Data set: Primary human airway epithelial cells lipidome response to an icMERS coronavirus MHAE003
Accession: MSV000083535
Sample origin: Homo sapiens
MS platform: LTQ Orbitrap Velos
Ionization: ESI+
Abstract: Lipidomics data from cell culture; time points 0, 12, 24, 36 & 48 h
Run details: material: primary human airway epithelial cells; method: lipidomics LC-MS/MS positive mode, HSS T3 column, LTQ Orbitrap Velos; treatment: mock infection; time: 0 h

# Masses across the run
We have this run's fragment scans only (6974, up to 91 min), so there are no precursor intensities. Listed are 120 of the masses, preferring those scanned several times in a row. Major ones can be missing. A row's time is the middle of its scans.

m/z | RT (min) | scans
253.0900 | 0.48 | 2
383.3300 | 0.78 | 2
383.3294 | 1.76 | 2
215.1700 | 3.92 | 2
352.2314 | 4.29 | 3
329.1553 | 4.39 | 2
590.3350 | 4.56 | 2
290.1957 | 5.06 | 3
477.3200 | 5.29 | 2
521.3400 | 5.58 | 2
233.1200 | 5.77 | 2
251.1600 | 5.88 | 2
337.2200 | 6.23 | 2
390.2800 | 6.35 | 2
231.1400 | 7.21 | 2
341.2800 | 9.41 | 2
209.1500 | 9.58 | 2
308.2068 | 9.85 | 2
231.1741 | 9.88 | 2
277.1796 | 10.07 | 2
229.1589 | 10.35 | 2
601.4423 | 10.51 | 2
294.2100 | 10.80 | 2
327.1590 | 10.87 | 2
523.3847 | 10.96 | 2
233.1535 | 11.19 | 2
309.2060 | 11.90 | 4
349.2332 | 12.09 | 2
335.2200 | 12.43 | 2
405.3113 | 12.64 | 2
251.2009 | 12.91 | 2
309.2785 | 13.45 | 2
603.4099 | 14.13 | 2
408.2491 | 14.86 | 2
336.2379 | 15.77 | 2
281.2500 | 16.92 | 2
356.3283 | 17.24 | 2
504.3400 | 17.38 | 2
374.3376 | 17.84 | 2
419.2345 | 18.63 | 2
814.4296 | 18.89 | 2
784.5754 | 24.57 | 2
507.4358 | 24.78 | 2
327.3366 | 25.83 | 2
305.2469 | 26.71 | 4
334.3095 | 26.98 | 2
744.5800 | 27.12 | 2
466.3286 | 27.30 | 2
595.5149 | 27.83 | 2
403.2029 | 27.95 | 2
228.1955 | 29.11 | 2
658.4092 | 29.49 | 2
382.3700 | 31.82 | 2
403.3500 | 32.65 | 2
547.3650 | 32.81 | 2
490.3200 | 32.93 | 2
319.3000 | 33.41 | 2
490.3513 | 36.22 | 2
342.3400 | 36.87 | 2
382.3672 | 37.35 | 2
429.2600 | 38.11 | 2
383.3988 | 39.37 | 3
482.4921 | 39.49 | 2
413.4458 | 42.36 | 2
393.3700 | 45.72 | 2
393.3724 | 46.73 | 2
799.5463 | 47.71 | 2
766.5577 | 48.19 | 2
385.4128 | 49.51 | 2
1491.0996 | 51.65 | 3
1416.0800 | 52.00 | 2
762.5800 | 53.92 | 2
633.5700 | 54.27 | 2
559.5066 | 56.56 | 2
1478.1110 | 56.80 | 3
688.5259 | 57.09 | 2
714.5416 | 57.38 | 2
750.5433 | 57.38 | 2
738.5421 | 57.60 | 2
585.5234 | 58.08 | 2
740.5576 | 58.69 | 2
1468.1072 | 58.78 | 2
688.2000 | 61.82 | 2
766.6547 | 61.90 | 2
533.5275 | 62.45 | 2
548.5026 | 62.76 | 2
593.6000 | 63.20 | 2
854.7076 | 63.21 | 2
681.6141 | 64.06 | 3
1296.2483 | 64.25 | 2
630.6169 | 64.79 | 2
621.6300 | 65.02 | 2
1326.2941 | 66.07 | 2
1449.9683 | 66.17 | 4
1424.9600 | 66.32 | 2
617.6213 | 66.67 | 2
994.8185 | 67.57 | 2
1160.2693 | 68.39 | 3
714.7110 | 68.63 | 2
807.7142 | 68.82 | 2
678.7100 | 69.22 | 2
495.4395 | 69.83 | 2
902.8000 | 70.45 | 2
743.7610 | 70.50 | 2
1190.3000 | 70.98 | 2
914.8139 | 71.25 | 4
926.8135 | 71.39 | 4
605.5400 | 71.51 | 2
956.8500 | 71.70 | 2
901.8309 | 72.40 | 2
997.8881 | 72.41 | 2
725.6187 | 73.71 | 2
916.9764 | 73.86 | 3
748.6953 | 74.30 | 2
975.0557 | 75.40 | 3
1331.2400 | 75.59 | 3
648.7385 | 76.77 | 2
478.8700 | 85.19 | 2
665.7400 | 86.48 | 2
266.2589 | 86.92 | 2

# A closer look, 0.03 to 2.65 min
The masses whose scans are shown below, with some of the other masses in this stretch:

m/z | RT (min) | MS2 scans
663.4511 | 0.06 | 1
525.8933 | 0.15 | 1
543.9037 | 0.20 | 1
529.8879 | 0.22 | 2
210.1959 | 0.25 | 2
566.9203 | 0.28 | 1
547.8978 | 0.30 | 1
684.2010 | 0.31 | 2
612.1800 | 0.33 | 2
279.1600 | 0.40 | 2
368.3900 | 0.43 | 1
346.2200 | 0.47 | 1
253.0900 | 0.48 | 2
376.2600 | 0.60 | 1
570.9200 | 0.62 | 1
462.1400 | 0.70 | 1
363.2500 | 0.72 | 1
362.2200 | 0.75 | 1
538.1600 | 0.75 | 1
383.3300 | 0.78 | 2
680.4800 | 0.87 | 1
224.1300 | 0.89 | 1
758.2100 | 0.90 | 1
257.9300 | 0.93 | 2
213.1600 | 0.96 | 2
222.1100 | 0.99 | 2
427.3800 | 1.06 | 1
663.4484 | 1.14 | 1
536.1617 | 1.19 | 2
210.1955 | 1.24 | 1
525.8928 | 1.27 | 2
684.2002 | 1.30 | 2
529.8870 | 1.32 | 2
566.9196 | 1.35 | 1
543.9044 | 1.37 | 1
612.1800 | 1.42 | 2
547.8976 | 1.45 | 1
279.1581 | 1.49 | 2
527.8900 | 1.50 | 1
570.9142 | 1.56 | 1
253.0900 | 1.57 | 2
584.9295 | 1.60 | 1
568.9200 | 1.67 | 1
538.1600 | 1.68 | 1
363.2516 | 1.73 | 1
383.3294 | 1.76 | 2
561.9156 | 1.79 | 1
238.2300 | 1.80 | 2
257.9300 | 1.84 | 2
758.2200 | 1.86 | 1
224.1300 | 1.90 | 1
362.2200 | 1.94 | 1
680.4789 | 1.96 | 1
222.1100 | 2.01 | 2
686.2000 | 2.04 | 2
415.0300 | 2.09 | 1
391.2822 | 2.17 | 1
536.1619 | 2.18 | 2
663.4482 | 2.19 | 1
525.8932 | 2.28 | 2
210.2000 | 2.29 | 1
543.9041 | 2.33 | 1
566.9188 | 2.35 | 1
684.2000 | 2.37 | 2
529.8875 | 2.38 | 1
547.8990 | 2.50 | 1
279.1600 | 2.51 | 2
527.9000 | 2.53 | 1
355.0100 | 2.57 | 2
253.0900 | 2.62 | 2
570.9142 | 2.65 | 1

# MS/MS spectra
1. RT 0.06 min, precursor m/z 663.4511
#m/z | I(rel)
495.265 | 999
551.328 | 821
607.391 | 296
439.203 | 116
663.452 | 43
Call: Likely Tris(2,4-di-tert-butylphenyl)phosphate, CC(C)(C)c1ccc(OP(=O)(Oc2ccc(C(C)(C)C)cc2C(C)(C)C)Oc2ccc(C(C)(C)C)cc2C(C)(C)C)c(C(C)(C)C)c1 (C42H63O4P, [M+H]+). Estimated probability 0.80. Likely class: Organic phosphoric acids and derivatives.
Possible structures for C42H63O4P [M+H]+ (probability): 0.80 Tris(2,4-di-tert-butylphenyl)phosphate, CC(C)(C)c1ccc(OP(=O)(Oc2ccc(C(C)(C)C)cc2C(C)(C)C)Oc2ccc(C(C)(C)C)cc2C(C)(C)C)c(C(C)(C)C)c1 | 0.04 tris(3,5-ditert-butylphenyl) phosphate, CC(C)(C)c1cc(OP(=O)(Oc2cc(C(C)(C)C)cc(C(C)(C)C)c2)Oc2cc(C(C)(C)C)cc(C(C)(C)C)c2)cc(C(C)(C)C)c1 | 0.16 none of these
Peak formulas, by exact mass: 663.452 C42H64O4P+ precursor | 607.391 C38H56O4P+ (loss of C4H8) | 551.328 C34H48O4P+ (loss of C8H16) | 495.265 C30H40O4P+ (loss of C12H24) | 439.203 C26H32O4P+

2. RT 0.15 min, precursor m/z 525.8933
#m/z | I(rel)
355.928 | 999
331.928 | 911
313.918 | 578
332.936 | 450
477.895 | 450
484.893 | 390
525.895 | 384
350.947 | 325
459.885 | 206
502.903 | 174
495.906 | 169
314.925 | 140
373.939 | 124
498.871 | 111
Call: Reads as inorganic or metal-containing ion. Estimated probability 0.80.

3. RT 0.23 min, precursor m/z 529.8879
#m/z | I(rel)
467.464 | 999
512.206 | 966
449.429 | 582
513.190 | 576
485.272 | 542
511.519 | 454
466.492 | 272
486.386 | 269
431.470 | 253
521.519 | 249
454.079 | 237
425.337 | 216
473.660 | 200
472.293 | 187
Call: Reads as inorganic or metal-containing ion. This scan alone may not settle the call. Estimated probability 0.78.

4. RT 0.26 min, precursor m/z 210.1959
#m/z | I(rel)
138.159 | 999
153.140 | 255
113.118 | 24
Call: Composition C12H24N3+; not identified further. This scan alone may not settle the call. Some main peaks are unassigned, so the spectrum may be mixed.

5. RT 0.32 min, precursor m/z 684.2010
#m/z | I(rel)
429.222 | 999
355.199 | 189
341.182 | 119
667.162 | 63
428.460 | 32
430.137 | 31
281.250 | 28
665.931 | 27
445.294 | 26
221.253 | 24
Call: Reads as siloxane background ion. This scan alone may not settle the call. Estimated probability 0.93.

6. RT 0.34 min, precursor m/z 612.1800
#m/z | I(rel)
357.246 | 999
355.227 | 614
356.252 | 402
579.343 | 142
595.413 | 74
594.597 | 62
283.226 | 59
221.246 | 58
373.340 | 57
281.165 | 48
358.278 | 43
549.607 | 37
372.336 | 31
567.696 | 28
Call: Reads as siloxane background ion. This scan alone may not settle the call. Estimated probability 0.81.

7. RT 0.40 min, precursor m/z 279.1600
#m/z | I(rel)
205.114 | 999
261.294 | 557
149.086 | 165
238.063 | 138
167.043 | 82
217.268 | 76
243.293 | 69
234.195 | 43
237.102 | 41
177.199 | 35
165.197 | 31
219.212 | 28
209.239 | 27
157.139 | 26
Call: Composition C16H23O4+; not identified further. This scan alone may not settle the call. Some main peaks are unassigned, so the spectrum may be mixed.

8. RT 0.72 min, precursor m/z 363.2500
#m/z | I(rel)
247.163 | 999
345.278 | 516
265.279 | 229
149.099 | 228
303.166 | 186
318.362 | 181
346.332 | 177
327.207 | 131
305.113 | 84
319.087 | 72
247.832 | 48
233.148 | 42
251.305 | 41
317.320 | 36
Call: Composition C22H35O4+; not identified further. This scan alone may not settle the call. Some main peaks are unassigned, so the spectrum may be mixed.

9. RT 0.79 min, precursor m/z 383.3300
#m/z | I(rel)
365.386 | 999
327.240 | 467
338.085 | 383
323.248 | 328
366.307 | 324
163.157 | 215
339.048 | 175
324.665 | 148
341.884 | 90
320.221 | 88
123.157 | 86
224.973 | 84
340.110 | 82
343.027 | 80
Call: Ion formula probably C27H43O+. This scan alone may not settle the call.

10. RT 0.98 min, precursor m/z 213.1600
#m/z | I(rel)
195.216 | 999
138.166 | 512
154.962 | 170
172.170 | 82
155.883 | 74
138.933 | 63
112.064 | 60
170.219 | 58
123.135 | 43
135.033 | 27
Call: Composition C11H21N2O2+; not identified further. This scan alone may not settle the call. Some main peaks are unassigned, so the spectrum may be mixed.

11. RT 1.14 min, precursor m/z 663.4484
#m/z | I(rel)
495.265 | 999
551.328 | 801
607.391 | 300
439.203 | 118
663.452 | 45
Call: Likely Tris(2,4-di-tert-butylphenyl)phosphate, CC(C)(C)c1ccc(OP(=O)(Oc2ccc(C(C)(C)C)cc2C(C)(C)C)Oc2ccc(C(C)(C)C)cc2C(C)(C)C)c(C(C)(C)C)c1 (C42H63O4P, [M+H]+). Estimated probability 0.80. Likely class: Organic phosphoric acids and derivatives.
Possible structures for C42H63O4P [M+H]+ (probability): 0.80 Tris(2,4-di-tert-butylphenyl)phosphate, CC(C)(C)c1ccc(OP(=O)(Oc2ccc(C(C)(C)C)cc2C(C)(C)C)Oc2ccc(C(C)(C)C)cc2C(C)(C)C)c(C(C)(C)C)c1 | 0.04 tris(3,5-ditert-butylphenyl) phosphate, CC(C)(C)c1cc(OP(=O)(Oc2cc(C(C)(C)C)cc(C(C)(C)C)c2)Oc2cc(C(C)(C)C)cc(C(C)(C)C)c2)cc(C(C)(C)C)c1 | 0.16 none of these
Peak formulas, by exact mass: 663.452 C42H64O4P+ precursor | 607.391 C38H56O4P+ (loss of C4H8) | 551.328 C34H48O4P+ (loss of C8H16) | 495.265 C30H40O4P+ (loss of C12H24) | 439.203 C26H32O4P+

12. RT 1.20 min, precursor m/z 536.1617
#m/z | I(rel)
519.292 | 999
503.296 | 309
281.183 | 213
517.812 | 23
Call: Reads as siloxane background ion. This scan alone may not settle the call. Estimated probability 0.93.

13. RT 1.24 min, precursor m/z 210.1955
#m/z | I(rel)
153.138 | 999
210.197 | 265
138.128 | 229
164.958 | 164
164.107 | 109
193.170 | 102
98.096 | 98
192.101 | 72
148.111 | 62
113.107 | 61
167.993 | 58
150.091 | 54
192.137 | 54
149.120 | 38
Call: Ion formula probably C12H24N3+. This scan alone may not settle the call. Estimated probability 0.73.
Peak formulas, by exact mass: 210.197 C12H24N3+ precursor | 193.170 C12H21N2+ (loss of NH3) | 153.138 C9H17N2+ (loss of C3H7N) | 138.128 C9H16N+ (loss of C3H8N2) | 113.107 C6H13N2+ (loss of C6H11N) | 98.096 C6H12N+ (loss of C6H12N2)

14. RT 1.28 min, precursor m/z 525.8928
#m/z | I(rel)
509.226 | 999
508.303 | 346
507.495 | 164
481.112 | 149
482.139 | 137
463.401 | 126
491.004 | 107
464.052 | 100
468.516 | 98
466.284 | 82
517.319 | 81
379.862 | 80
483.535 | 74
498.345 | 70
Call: Reads as inorganic or metal-containing ion. This scan alone may not settle the call. Estimated probability 0.78.

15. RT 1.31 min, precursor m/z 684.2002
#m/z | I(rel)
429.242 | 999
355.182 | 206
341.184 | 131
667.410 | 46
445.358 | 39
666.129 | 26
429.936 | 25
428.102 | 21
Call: Reads as siloxane background ion. This scan alone may not settle the call. Estimated probability 0.93.

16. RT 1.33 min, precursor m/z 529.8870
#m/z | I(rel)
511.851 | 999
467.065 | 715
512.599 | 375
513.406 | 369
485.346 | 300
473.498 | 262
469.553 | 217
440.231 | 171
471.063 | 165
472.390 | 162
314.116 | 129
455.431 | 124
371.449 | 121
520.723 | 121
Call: Reads as inorganic or metal-containing ion. This scan alone may not settle the call. Estimated probability 0.78.

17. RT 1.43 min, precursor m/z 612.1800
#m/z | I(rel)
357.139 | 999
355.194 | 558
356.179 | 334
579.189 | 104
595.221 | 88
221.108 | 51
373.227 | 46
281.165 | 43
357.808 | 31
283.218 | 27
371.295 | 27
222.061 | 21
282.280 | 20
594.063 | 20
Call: Reads as siloxane background ion. This scan alone may not settle the call. Estimated probability 0.90.

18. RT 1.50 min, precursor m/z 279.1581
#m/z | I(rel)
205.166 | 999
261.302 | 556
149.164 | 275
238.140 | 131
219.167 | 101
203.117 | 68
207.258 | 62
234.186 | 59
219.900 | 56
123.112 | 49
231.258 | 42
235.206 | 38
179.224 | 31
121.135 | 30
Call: Composition C16H23O4+; not identified further. This scan alone may not settle the call. Some main peaks are unassigned, so the spectrum may be mixed.

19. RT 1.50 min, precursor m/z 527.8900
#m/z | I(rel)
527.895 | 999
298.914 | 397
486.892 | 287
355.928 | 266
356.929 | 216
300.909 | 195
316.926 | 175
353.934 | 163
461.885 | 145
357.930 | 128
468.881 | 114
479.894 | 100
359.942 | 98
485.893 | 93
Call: Reads as inorganic or metal-containing ion. Estimated probability 0.80.

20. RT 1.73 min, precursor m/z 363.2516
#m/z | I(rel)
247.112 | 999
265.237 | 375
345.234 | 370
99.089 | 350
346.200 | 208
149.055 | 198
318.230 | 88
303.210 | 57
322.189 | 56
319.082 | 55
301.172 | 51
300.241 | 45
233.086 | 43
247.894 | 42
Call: Ion formula probably C22H35O4+. This scan alone may not settle the call. Some main peaks are unassigned, so the spectrum may be mixed.

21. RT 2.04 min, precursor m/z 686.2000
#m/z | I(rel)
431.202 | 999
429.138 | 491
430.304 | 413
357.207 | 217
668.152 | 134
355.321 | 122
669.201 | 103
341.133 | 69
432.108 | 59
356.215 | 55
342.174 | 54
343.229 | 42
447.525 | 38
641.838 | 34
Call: Reads as siloxane background ion. This scan alone may not settle the call. Estimated probability 0.93.

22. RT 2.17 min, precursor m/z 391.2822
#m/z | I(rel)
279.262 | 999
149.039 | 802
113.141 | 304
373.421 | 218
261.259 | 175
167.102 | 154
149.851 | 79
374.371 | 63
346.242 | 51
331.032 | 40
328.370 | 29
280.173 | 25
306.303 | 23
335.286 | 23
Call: Ion formula probably C24H39O4+. This scan alone may not settle the call. Some main peaks are unassigned, so the spectrum may be mixed.

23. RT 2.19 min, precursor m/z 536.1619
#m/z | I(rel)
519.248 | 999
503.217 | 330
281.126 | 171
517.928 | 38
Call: Reads as siloxane background ion. This scan alone may not settle the call. Estimated probability 0.93.

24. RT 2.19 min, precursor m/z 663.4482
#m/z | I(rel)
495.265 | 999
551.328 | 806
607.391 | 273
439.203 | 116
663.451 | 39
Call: Likely Tris(2,4-di-tert-butylphenyl)phosphate, CC(C)(C)c1ccc(OP(=O)(Oc2ccc(C(C)(C)C)cc2C(C)(C)C)Oc2ccc(C(C)(C)C)cc2C(C)(C)C)c(C(C)(C)C)c1 (C42H63O4P, [M+H]+). Estimated probability 0.80. Likely class: Organic phosphoric acids and derivatives.
Possible structures for C42H63O4P [M+H]+ (probability): 0.80 Tris(2,4-di-tert-butylphenyl)phosphate, CC(C)(C)c1ccc(OP(=O)(Oc2ccc(C(C)(C)C)cc2C(C)(C)C)Oc2ccc(C(C)(C)C)cc2C(C)(C)C)c(C(C)(C)C)c1 | 0.04 tris(3,5-ditert-butylphenyl) phosphate, CC(C)(C)c1cc(OP(=O)(Oc2cc(C(C)(C)C)cc(C(C)(C)C)c2)Oc2cc(C(C)(C)C)cc(C(C)(C)C)c2)cc(C(C)(C)C)c1 | 0.16 none of these
Peak formulas, by exact mass: 663.451 C42H64O4P+ precursor | 607.391 C38H56O4P+ (loss of C4H8) | 551.328 C34H48O4P+ (loss of C8H16) | 495.265 C30H40O4P+ (loss of C12H24) | 439.203 C26H32O4P+

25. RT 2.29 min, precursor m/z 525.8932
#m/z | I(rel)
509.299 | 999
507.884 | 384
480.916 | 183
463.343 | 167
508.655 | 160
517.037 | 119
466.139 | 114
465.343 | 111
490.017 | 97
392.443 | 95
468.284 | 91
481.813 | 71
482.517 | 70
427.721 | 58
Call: Reads as inorganic or metal-containing ion. This scan alone may not settle the call. Estimated probability 0.78.

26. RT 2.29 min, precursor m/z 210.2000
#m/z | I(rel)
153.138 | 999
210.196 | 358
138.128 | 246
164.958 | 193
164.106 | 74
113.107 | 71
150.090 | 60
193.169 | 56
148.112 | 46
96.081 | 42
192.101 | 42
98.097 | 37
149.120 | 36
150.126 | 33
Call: Unassigned.

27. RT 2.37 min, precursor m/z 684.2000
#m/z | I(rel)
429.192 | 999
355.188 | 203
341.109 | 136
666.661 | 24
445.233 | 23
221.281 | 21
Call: Reads as siloxane background ion. This scan alone may not settle the call. Estimated probability 0.93.

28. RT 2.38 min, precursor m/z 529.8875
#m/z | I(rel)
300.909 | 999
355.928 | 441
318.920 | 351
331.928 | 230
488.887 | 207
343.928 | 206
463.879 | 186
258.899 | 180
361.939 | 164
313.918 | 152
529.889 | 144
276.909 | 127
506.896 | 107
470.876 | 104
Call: Reads as inorganic or metal-containing ion. Estimated probability 0.80.

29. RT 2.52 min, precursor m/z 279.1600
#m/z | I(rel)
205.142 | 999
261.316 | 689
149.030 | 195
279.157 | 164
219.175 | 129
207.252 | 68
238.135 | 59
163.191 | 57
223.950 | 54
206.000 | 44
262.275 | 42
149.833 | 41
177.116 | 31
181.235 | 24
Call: Ion formula probably C16H23O4+. This scan alone may not settle the call.

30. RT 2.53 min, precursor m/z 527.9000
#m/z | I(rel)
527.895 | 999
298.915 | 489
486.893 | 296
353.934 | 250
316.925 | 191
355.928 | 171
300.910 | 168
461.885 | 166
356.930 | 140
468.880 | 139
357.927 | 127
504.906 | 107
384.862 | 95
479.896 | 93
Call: Reads as inorganic or metal-containing ion. Estimated probability 0.80.

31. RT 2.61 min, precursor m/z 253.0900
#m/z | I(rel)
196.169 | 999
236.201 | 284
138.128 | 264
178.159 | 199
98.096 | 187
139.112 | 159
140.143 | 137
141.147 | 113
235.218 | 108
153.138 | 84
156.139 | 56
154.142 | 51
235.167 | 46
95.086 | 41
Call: Unknown.

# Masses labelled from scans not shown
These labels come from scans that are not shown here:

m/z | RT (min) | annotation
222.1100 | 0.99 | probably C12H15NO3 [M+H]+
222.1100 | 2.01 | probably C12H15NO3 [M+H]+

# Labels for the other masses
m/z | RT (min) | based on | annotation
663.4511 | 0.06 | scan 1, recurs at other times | likely Tris(2,4-di-tert-butylphenyl)phosphate, C42H63O4P [M+H]+, usually a lab contaminant (perhaps background, or a peak's tail)
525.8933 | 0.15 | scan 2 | probably an inorganic or metal-containing ion
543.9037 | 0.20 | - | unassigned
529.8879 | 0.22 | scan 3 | probably an inorganic or metal-containing ion
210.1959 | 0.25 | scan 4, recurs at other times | probably C12H24N3+ (the spectrum may be mixed) (perhaps background, or a peak's tail)
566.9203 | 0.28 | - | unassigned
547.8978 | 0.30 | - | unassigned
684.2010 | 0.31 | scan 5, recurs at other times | probably a siloxane background ion (perhaps background, or a peak's tail)
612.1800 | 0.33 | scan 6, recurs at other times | probably a siloxane background ion (perhaps background, or a peak's tail)
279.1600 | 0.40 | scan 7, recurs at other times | probably C16H23O4+ (the spectrum may be mixed) (perhaps background, or a peak's tail)
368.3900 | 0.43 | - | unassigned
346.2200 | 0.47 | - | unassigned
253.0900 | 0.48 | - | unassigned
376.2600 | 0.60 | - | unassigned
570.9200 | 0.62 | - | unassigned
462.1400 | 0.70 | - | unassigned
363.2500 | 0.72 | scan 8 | probably C22H35O4+ (the spectrum may be mixed)
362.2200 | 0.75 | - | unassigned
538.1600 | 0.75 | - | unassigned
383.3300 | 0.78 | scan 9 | tentatively C27H43O+
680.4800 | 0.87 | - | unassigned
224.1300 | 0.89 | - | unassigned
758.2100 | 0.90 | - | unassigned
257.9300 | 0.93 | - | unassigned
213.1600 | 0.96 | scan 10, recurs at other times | probably C11H21N2O2+ (the spectrum may be mixed) (perhaps background, or a peak's tail)
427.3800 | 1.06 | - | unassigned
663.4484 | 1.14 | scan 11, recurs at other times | likely Tris(2,4-di-tert-butylphenyl)phosphate, C42H63O4P [M+H]+, usually a lab contaminant (perhaps background, or a peak's tail)
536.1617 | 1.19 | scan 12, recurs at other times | probably a siloxane background ion (perhaps background, or a peak's tail)
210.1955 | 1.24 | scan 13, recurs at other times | tentatively C12H24N3+ (perhaps background, or a peak's tail)
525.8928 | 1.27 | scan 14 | probably an inorganic or metal-containing ion
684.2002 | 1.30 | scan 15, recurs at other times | probably a siloxane background ion (perhaps background, or a peak's tail)
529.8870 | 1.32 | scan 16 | probably an inorganic or metal-containing ion
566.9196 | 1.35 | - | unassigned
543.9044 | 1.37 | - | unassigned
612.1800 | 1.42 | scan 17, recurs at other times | probably a siloxane background ion (perhaps background, or a peak's tail)
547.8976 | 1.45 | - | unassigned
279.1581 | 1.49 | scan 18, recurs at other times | probably C16H23O4+ (the spectrum may be mixed) (perhaps background, or a peak's tail)
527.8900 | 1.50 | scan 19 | probably an inorganic or metal-containing ion
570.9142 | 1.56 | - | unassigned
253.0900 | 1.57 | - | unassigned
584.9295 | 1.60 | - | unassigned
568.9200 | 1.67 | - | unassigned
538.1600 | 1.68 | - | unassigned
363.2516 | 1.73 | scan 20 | tentatively C22H35O4+ (the spectrum may be mixed)
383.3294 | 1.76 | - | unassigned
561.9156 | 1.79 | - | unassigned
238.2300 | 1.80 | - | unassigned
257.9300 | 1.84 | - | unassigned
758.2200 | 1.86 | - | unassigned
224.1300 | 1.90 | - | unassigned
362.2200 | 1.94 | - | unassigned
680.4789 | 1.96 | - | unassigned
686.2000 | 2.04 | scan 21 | probably a siloxane background ion
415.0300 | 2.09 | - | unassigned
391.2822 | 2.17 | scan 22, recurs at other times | tentatively C24H39O4+ (the spectrum may be mixed) (perhaps background, or a peak's tail)
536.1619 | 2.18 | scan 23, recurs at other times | probably a siloxane background ion (perhaps background, or a peak's tail)
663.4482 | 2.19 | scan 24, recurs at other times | likely Tris(2,4-di-tert-butylphenyl)phosphate, C42H63O4P [M+H]+, usually a lab contaminant (perhaps background, or a peak's tail)
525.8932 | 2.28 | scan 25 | probably an inorganic or metal-containing ion
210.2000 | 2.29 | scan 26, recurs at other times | unassigned (perhaps background, or a peak's tail)
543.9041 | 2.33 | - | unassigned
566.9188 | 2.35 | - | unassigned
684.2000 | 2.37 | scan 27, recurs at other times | probably a siloxane background ion (perhaps background, or a peak's tail)
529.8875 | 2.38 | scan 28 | probably an inorganic or metal-containing ion
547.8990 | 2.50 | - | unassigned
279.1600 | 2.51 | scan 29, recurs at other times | tentatively C16H23O4+ (perhaps background, or a peak's tail)
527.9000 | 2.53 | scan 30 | probably an inorganic or metal-containing ion
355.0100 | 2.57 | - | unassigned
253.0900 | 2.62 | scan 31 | unassigned
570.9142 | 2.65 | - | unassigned